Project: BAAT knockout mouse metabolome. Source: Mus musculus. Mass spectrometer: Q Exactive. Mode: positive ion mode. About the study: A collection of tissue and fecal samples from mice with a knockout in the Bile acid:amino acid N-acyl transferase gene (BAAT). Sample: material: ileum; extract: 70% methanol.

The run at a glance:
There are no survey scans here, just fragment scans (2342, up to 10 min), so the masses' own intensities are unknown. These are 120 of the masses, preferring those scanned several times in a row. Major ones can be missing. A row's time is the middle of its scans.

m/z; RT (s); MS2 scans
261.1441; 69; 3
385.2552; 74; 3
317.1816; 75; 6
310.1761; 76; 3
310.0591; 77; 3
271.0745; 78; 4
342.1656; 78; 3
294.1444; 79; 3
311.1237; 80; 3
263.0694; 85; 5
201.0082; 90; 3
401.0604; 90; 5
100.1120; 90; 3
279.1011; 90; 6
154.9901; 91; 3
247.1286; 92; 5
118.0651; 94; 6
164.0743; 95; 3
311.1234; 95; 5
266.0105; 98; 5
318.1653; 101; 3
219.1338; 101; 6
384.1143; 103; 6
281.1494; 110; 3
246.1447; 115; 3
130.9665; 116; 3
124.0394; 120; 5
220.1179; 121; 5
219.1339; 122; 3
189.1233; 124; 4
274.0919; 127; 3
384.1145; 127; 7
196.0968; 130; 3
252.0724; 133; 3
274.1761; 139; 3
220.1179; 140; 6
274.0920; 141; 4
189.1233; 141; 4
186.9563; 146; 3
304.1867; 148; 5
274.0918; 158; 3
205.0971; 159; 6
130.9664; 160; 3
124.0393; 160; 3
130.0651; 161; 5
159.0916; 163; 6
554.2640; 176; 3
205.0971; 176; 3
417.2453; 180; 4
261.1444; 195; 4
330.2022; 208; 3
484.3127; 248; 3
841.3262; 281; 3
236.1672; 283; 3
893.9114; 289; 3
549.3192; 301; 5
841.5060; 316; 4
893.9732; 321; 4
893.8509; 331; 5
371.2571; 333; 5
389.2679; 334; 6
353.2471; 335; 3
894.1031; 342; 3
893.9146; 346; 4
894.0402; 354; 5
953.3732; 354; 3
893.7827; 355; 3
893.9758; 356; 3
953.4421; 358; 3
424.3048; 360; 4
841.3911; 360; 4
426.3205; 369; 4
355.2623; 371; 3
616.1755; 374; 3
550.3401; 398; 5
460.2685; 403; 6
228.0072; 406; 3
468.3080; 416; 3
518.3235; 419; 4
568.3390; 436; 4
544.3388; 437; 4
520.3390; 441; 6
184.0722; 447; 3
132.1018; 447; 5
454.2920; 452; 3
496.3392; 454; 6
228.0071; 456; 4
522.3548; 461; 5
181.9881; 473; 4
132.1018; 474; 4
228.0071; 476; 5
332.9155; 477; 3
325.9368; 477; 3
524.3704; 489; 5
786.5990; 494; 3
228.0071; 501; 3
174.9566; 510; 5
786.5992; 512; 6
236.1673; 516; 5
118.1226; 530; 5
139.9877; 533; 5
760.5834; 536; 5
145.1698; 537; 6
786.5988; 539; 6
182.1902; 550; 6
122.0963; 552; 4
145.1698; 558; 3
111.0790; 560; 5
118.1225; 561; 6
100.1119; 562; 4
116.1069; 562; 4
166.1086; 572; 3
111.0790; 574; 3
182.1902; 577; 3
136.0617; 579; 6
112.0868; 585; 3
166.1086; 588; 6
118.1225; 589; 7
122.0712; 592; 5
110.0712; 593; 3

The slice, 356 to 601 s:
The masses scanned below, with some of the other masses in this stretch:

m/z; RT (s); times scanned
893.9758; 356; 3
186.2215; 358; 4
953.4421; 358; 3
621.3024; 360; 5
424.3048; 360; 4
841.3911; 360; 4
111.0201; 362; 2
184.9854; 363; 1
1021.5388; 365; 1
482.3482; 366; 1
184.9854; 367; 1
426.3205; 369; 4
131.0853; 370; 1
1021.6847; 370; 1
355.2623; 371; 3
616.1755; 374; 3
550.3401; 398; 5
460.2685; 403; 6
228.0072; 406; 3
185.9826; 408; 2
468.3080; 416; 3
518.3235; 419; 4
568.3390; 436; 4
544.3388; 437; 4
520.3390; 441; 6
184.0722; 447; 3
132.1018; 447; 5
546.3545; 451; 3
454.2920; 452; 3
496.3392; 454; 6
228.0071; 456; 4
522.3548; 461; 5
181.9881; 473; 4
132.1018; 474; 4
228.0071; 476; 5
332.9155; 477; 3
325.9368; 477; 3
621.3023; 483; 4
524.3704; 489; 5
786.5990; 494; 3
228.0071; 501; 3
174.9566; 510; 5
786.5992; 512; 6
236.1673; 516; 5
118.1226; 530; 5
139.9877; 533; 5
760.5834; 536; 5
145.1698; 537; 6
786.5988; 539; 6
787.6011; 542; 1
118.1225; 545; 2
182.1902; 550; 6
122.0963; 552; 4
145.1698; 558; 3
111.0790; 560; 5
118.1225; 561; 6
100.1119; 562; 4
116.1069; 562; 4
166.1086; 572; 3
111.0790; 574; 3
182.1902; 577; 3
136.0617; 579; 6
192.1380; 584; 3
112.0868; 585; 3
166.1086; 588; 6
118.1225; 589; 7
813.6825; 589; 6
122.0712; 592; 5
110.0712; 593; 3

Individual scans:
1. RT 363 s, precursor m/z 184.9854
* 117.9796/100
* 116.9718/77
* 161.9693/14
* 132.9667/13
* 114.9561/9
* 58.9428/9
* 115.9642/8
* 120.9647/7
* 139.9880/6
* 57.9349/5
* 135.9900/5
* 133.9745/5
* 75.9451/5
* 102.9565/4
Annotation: Likely inorganic or metal-containing ion.

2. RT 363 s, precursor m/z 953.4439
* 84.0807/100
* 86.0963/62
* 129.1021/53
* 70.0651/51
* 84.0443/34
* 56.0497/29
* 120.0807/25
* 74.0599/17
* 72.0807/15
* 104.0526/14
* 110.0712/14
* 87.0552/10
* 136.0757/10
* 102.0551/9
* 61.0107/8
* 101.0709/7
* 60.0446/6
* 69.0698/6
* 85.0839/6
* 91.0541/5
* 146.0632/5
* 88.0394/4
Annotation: Fragments with one fitting formula: 136.0757 C8H10NO+, 129.1021 C6H13N2O+, 120.0807 C8H10N+, 110.0712 C5H8N3+, 102.0551 C4H8NO2+, 101.0709 C4H9N2O+, 91.0541 C7H7+, 87.0552 C3H7N2O+, 86.0963 C5H12N+, 84.0807 C5H10N+, 84.0443 C4H6NO+, 74.0599 C3H8NO+, 72.0807 C4H10N+, 70.0651 C4H8N+, 69.0698 C5H9+, 60.0446 C2H6NO+, 56.0497 C3H6N+.

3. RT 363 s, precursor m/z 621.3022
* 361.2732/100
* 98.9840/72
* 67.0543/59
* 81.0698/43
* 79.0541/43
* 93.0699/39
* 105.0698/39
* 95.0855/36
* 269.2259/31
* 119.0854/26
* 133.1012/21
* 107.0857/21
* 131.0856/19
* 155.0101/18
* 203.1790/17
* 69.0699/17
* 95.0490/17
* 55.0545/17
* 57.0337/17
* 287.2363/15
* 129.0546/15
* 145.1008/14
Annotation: Tentatively the lipid LPI 20:4 (C29H49O12P, [M+H]+).
Peaks:
- 361.2732 C23H37O3+
- 287.2363 C20H31O+
- 269.2259 C20H29+
- 203.1790 C15H23+
- 155.0101 C3H8O5P+
- 145.1008 C11H13+
- 133.1012 C10H13+
- 131.0856 C10H11+
- 129.0546 C6H9O3+
- 119.0854 C9H11+
- 107.0857 C8H11+
- 105.0698 C8H9+
- 98.9840 H4O4P+
- 95.0855 C7H11+
- 95.0490 C6H7O+
- 93.0699 C7H9+
- 81.0698 C6H9+
- 79.0541 C6H7+
- 69.0699 C5H9+
- 67.0543 C5H7+
- 57.0337 C3H5O+
- 55.0545 C4H7+

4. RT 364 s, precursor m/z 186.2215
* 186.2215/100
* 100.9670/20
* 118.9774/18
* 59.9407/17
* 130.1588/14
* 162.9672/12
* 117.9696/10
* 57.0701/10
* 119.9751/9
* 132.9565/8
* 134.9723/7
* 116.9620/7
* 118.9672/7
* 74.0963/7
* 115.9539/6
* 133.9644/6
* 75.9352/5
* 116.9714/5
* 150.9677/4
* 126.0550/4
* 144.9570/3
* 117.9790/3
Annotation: The ion is C12H28N+.

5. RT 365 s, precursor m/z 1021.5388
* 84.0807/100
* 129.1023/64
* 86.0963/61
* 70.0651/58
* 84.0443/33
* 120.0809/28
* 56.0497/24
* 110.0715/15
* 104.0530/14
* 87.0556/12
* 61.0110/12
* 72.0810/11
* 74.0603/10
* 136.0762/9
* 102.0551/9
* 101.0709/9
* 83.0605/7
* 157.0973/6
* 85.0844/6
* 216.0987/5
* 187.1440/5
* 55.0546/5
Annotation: Fragments with one fitting formula: 157.0973 C7H13N2O2+, 129.1023 C6H13N2O+, 120.0809 C8H10N+, 102.0551 C4H8NO2+, 101.0709 C4H9N2O+, 87.0556 C3H7N2O+, 86.0963 C5H12N+, 84.0807 C5H10N+, 84.0443 C4H6NO+, 83.0605 C4H7N2+, 74.0603 C3H8NO+, 72.0810 C4H10N+, 70.0651 C4H8N+, 56.0497 C3H6N+, 55.0546 C4H7+.

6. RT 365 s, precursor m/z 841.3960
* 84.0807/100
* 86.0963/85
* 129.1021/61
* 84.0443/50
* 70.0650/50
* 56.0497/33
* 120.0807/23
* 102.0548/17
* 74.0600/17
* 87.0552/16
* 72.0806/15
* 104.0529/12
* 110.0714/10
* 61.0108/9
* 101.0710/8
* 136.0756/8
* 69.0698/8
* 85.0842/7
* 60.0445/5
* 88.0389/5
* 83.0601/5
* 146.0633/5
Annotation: Fragments with one fitting formula: 136.0756 C8H10NO+, 129.1021 C6H13N2O+, 120.0807 C8H10N+, 110.0714 C5H8N3+, 102.0548 C4H8NO2+, 101.0710 C4H9N2O+, 88.0389 C3H6NO2+, 87.0552 C3H7N2O+, 86.0963 C5H12N+, 84.0807 C5H10N+, 84.0443 C4H6NO+, 74.0600 C3H8NO+, 72.0806 C4H10N+, 70.0650 C4H8N+, 69.0698 C5H9+, 60.0445 C2H6NO+, 56.0497 C3H6N+.

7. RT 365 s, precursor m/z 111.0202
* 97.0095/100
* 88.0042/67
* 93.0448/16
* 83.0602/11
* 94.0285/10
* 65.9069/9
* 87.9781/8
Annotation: Unassigned.

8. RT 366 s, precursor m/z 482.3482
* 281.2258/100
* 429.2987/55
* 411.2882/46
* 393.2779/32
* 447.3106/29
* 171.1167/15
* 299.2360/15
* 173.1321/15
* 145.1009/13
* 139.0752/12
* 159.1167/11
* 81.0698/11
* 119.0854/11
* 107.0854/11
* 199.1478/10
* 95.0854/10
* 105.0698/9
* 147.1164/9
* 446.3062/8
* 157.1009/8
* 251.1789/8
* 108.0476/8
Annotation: Likely formula C27H44O6 ([M+NH4]+, ion C27H48NO6+). Likely class: Steroids and steroid derivatives.
Ranked candidates for C27H44O6 [M+NH4]+:
- CC(CC=CC(CO)C(=O)O)C1CCC2C3C(O)CC4CC(O)CCC4(C)C3CC(O)C12C: 0.24
- CC(=CCCC(C)C1CCC2C3C(O)CC4CC(O)CC(O)C4(C)C3CC(O)C12C)C(=O)O: 0.04
- not listed: 0.72
Peaks:
- 447.3106 C27H43O5+ loss of H2O + NH3
- 429.2987 C27H41O4+ loss of 2 H2O + NH3
- 411.2882 C27H39O3+
- 393.2779 C27H37O2+
- 251.1789 C19H23+
- 199.1478 C15H19+
- 173.1321 C13H17+
- 171.1167 C13H15+
- 159.1167 C12H15+
- 157.1009 C12H13+
- 147.1164 C11H15+
- 145.1009 C11H13+
- 139.0752 C8H11O2+
- 119.0854 C9H11+
- 107.0854 C8H11+
- 105.0698 C8H9+
- 95.0854 C7H11+
- 81.0698 C6H9+

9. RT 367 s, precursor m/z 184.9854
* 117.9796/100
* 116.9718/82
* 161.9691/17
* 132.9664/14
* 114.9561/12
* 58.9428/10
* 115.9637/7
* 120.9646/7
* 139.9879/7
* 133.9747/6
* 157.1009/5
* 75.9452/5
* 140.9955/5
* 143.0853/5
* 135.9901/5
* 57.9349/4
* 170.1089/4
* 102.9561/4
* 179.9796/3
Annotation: Likely inorganic or metal-containing ion.

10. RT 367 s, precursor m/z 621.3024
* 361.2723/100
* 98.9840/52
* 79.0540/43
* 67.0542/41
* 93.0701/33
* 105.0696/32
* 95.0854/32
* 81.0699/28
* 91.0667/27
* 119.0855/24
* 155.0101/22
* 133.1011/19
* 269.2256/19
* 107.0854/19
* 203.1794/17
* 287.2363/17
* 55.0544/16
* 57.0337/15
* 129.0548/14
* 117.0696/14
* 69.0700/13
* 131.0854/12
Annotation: Likely the lipid LPI 20:4 (C29H49O12P, [M+H]+).
Peaks:
- 361.2723 C23H37O3+
- 287.2363 C20H31O+
- 269.2256 C20H29+
- 203.1794 C15H23+
- 155.0101 C3H8O5P+
- 133.1011 C10H13+
- 131.0854 C10H11+
- 129.0548 C6H9O3+
- 119.0855 C9H11+
- 117.0696 C9H9+
- 107.0854 C8H11+
- 105.0696 C8H9+
- 98.9840 H4O4P+
- 95.0854 C7H11+
- 93.0701 C7H9+
- 81.0699 C6H9+
- 79.0540 C6H7+
- 69.0700 C5H9+
- 67.0542 C5H7+
- 57.0337 C3H5O+
- 55.0544 C4H7+

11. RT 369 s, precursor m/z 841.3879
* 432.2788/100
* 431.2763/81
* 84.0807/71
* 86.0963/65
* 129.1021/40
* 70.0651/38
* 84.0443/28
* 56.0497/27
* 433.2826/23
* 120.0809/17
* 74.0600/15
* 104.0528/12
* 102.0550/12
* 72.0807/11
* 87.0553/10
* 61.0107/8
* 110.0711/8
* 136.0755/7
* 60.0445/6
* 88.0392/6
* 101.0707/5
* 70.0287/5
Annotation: Fragments with one fitting formula: 136.0755 C8H10NO+, 129.1021 C6H13N2O+, 120.0809 C8H10N+, 110.0711 C5H8N3+, 102.0550 C4H8NO2+, 101.0707 C4H9N2O+, 88.0392 C3H6NO2+, 87.0553 C3H7N2O+, 86.0963 C5H12N+, 84.0807 C5H10N+, 84.0443 C4H6NO+, 74.0600 C3H8NO+, 72.0807 C4H10N+, 70.0651 C4H8N+, 60.0445 C2H6NO+, 56.0497 C3H6N+.

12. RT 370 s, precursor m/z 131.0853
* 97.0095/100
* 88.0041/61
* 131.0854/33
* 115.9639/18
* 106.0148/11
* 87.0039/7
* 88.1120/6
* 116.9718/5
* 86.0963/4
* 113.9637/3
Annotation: Best ion formula, uncertain: C10H11+. May be an in-source fragment. Much of the strong signal is not assigned to this ion.

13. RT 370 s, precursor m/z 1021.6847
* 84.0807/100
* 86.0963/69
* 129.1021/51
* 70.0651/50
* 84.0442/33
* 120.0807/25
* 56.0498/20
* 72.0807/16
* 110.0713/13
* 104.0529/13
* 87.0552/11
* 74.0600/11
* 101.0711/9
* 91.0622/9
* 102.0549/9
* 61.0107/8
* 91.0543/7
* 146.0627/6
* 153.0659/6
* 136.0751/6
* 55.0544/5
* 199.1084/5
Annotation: Fragments with one fitting formula: 153.0659 C7H9N2O2+, 129.1021 C6H13N2O+, 120.0807 C8H10N+, 110.0713 C5H8N3+, 102.0549 C4H8NO2+, 101.0711 C4H9N2O+, 91.0543 C7H7+, 87.0552 C3H7N2O+, 86.0963 C5H12N+, 84.0807 C5H10N+, 84.0442 C4H6NO+, 74.0600 C3H8NO+, 72.0807 C4H10N+, 70.0651 C4H8N+, 56.0498 C3H6N+, 55.0544 C4H7+.

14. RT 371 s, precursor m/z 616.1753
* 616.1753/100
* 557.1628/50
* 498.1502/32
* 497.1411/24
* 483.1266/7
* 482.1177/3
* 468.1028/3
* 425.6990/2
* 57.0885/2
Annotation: Ranked ion formulas (unconfirmed): C40H26NO6+ 0.08.

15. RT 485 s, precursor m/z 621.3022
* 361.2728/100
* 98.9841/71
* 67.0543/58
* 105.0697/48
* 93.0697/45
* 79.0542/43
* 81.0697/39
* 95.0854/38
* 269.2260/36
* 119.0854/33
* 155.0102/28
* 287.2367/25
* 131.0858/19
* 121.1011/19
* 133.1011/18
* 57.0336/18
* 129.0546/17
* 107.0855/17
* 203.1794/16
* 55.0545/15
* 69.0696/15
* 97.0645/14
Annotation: Tentatively the lipid LPI 20:4 (C29H49O12P, [M+H]+).
Peaks:
- 361.2728 C23H37O3+
- 287.2367 C20H31O+
- 269.2260 C20H29+
- 203.1794 C15H23+
- 155.0102 C3H8O5P+
- 133.1011 C10H13+
- 131.0858 C10H11+
- 129.0546 C6H9O3+
- 121.1011 C9H13+
- 119.0854 C9H11+
- 107.0855 C8H11+
- 105.0697 C8H9+
- 98.9841 H4O4P+
- 97.0645 C6H9O+
- 95.0854 C7H11+
- 93.0697 C7H9+
- 81.0697 C6H9+
- 79.0542 C6H7+
- 69.0696 C5H9+
- 67.0543 C5H7+
- 57.0336 C3H5O+
- 55.0545 C4H7+

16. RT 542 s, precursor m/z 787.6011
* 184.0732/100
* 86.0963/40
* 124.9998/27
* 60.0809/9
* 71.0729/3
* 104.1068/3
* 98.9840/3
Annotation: Best ion formula, uncertain: C44H85NO8P+. Likely class: Glycerophospholipids. What was isolated is the M+1 isotope of that ion.

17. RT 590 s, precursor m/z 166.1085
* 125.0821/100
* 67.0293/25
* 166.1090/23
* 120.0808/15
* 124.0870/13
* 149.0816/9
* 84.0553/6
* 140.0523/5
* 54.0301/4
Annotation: The ion is C7H12N5+.
Peaks:
- 166.1090 precursor
- 149.0816 C7H9N4+ loss of NH3
- 125.0821 C5H9N4+ loss of C2H3N
- 124.0870 C6H10N3+ loss of CH2N2
- 84.0553 C3H6N3+ loss of C4H6N2
- 67.0293 C3H3N2+ loss of C4H9N3

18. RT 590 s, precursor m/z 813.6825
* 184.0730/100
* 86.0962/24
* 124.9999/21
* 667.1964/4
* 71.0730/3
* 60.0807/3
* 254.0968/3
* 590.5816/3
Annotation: Lipid: SM 42:2;O2 (C47H93N2O6P, [M+H]+). Only the total of carbons and double bonds is known.
Peaks:
- 184.0730 C5H15NO4P+
- 124.9999 C2H6O4P+
- 86.0962 C5H12N+

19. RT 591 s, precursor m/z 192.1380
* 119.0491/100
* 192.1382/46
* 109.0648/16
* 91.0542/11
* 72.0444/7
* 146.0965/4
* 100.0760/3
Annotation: Neutral formula C12H17NO ([M+H]+); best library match DEET, SMILES CCN(CC)C(=O)c1cccc(C)c1.
Peaks:
- 192.1382 precursor
- 119.0491 C8H7O+ from *C(=O)c1cccc(C)c1
- 109.0648 C7H9O+ loss of C5H9N
- 100.0760 C5H10NO+ from *C(=O)N(CC)CC
- 91.0542 C7H7+ from *c1cccc(C)c1
- 72.0444 C3H6NO+

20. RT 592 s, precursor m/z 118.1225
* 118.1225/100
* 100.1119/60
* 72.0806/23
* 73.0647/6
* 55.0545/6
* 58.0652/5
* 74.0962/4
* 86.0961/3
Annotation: C6H15NO, seen as [M+H]+; assigned to N,N-Diethylethanolamine, CCN(CC)CCO. Likely class: Organonitrogen compounds.
Ranked candidates for C6H15NO [M+H]+:
- N,N-Diethylethanolamine, CCN(CC)CCO: 0.96
- not listed: 0.04
Peaks:
- 118.1225 precursor
- 100.1119 C6H14N+ loss of H2O
- 86.0961 C5H12N+ loss of CH4O
- 74.0962 C4H12N+ loss of C2H4O
- 73.0647 C4H9O+ loss of C2H7N
- 72.0806 C4H10N+ loss of C2H6O
- 58.0652 C3H8N+ loss of C3H8O
- 55.0545 C4H7+

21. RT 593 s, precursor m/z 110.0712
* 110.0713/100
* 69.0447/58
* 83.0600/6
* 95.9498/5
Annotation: The ion is C5H8N3+.
Peaks:
- 110.0713 precursor
- 83.0600 C4H7N2+ loss of HCN
- 69.0447 C3H5N2+ loss of C2H3N

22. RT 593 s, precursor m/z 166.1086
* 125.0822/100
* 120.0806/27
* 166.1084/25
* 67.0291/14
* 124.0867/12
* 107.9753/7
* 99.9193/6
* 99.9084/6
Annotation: The ion is C7H12N5+.
Peaks:
- 166.1084 precursor
- 125.0822 C5H9N4+ loss of C2H3N
- 124.0867 C6H10N3+ loss of CH2N2
- 67.0291 C3H3N2+ loss of C4H9N3

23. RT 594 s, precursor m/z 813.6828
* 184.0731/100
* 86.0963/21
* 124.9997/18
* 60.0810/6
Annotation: sphingomyelin; SM 42:2;O2; C47H93N2O6P; [M+H]+. Sum composition; the individual chains are not resolved.
Peaks:
- 184.0731 C5H15NO4P+
- 124.9997 C2H6O4P+
- 86.0963 C5H12N+
- 60.0810 C3H10N+

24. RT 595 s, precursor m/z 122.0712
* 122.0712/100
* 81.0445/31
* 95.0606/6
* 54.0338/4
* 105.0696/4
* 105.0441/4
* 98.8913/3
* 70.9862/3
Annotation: The ion is C6H8N3+.
Peaks:
- 122.0712 precursor
- 105.0441 C6H5N2+ loss of NH3
- 95.0606 C5H7N2+ loss of HCN
- 81.0445 C4H5N2+ loss of C2H3N
- 54.0338 C3H4N+ loss of C3H4N2

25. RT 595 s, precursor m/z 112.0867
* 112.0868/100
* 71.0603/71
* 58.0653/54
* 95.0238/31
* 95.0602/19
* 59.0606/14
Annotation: The ion is C5H10N3+.
Peaks:
- 112.0868 precursor
- 95.0602 C5H7N2+ loss of NH3
- 71.0603 C3H7N2+ loss of C2H3N
- 59.0606 C2H7N2+ loss of C3H3N
- 58.0653 C3H8N+ loss of C2H2N2

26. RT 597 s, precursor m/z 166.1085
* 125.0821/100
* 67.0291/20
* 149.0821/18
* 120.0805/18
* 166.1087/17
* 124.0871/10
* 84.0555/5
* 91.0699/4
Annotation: The ion is C7H12N5+.
Peaks:
- 166.1087 precursor
- 149.0821 C7H9N4+ loss of NH3
- 125.0821 C5H9N4+ loss of C2H3N
- 124.0871 C6H10N3+ loss of CH2N2
- 84.0555 C3H6N3+ loss of C4H6N2
- 67.0291 C3H3N2+ loss of C4H9N3

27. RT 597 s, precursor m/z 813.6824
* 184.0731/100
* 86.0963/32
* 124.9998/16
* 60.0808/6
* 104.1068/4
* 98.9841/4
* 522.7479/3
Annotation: SM 42:2;O2, C47H93N2O6P, [M+H]+; sphingomyelin by its class-specific fragments.
Peaks:
- 184.0731 C5H15NO4P+
- 124.9998 C2H6O4P+
- 86.0963 C5H12N+
- 60.0808 C3H10N+

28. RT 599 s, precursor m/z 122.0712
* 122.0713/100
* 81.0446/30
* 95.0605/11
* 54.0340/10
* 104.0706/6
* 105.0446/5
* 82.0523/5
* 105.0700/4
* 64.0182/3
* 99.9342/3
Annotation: The ion is C6H8N3+.
Peaks:
- 122.0713 precursor
- 105.0446 C6H5N2+ loss of NH3
- 95.0605 C5H7N2+ loss of HCN
- 81.0446 C4H5N2+ loss of C2H3N
- 64.0182 C4H2N+ loss of C2H6N2
- 54.0340 C3H4N+ loss of C3H4N2

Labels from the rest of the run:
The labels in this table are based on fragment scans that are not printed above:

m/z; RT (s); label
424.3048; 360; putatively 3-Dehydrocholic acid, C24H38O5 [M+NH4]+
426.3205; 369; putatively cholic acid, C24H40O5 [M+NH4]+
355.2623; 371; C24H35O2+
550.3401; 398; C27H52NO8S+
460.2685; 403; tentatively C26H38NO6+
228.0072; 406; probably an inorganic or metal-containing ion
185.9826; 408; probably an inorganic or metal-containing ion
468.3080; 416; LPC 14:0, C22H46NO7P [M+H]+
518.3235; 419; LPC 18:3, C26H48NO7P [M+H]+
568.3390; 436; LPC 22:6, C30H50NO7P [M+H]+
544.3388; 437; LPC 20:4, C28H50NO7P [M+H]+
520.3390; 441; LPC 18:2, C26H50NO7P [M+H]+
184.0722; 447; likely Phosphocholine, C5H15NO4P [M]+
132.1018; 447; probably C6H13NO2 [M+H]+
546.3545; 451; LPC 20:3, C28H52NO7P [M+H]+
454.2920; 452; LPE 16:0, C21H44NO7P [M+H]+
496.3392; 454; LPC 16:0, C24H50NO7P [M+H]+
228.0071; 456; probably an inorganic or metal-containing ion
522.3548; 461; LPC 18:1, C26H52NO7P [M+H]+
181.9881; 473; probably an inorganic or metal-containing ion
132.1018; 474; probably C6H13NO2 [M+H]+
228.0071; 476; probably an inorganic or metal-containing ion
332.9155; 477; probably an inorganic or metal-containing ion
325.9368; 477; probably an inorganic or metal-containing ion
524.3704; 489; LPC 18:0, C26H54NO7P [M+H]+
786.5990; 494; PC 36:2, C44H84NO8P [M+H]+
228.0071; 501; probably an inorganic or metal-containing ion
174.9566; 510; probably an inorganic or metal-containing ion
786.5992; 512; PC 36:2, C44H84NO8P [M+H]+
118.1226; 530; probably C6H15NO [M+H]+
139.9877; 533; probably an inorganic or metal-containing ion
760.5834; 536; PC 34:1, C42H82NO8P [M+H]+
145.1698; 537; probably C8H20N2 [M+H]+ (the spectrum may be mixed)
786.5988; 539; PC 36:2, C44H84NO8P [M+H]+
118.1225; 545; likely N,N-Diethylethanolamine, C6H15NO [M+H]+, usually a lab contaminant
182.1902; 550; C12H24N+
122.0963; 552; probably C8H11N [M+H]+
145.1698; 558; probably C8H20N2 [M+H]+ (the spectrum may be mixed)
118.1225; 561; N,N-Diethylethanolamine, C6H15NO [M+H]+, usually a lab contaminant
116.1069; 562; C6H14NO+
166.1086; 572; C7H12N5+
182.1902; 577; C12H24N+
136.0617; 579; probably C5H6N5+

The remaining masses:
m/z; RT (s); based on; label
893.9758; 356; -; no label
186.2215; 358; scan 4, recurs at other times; probably C12H28N+ (perhaps background, or a peak's tail)
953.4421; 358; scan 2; no label
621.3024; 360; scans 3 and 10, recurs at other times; likely LPI 20:4, C29H49O12P [M+H]+ (perhaps background, or a peak's tail)
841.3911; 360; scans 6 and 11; no label
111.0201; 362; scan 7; no label
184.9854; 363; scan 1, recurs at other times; probably an inorganic or metal-containing ion (perhaps background, or a peak's tail)
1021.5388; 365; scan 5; no label
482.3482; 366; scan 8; probably C27H44O6 [M+NH4]+
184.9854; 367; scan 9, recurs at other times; probably an inorganic or metal-containing ion (perhaps background, or a peak's tail)
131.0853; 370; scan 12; tentatively C10H11+ (the spectrum may be mixed)
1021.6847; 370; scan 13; no label
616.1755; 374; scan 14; no label
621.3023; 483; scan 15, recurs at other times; tentatively LPI 20:4, C29H49O12P [M+H]+ (perhaps background, or a peak's tail)
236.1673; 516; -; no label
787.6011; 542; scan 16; perhaps an isotope peak of C44H85NO8P+
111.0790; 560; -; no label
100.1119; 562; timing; probably [M+H-H2O]+ of the molecule that gives 118.1225 (N,N-Diethylethanolamine), usually a lab contaminant
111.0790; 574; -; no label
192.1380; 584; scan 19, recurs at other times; putatively DEET, C12H17NO [M+H]+ (perhaps background, or a peak's tail)
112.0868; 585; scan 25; C5H10N3+
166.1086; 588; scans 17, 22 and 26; C7H12N5+
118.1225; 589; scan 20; N,N-Diethylethanolamine, C6H15NO [M+H]+, usually a lab contaminant
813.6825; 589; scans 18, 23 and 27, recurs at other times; SM 42:2;O2, C47H93N2O6P [M+H]+ (perhaps background, or a peak's tail)
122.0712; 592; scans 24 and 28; C6H8N3+
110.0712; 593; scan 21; C5H8N3+

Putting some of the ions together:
- At 561 s, 2 masses probably come from one molecule, N,N-Diethylethanolamine (C6H15NO), usually a lab contaminant: 118.1225 [M+H]+ and 100.1119 [M+H-H2O]+.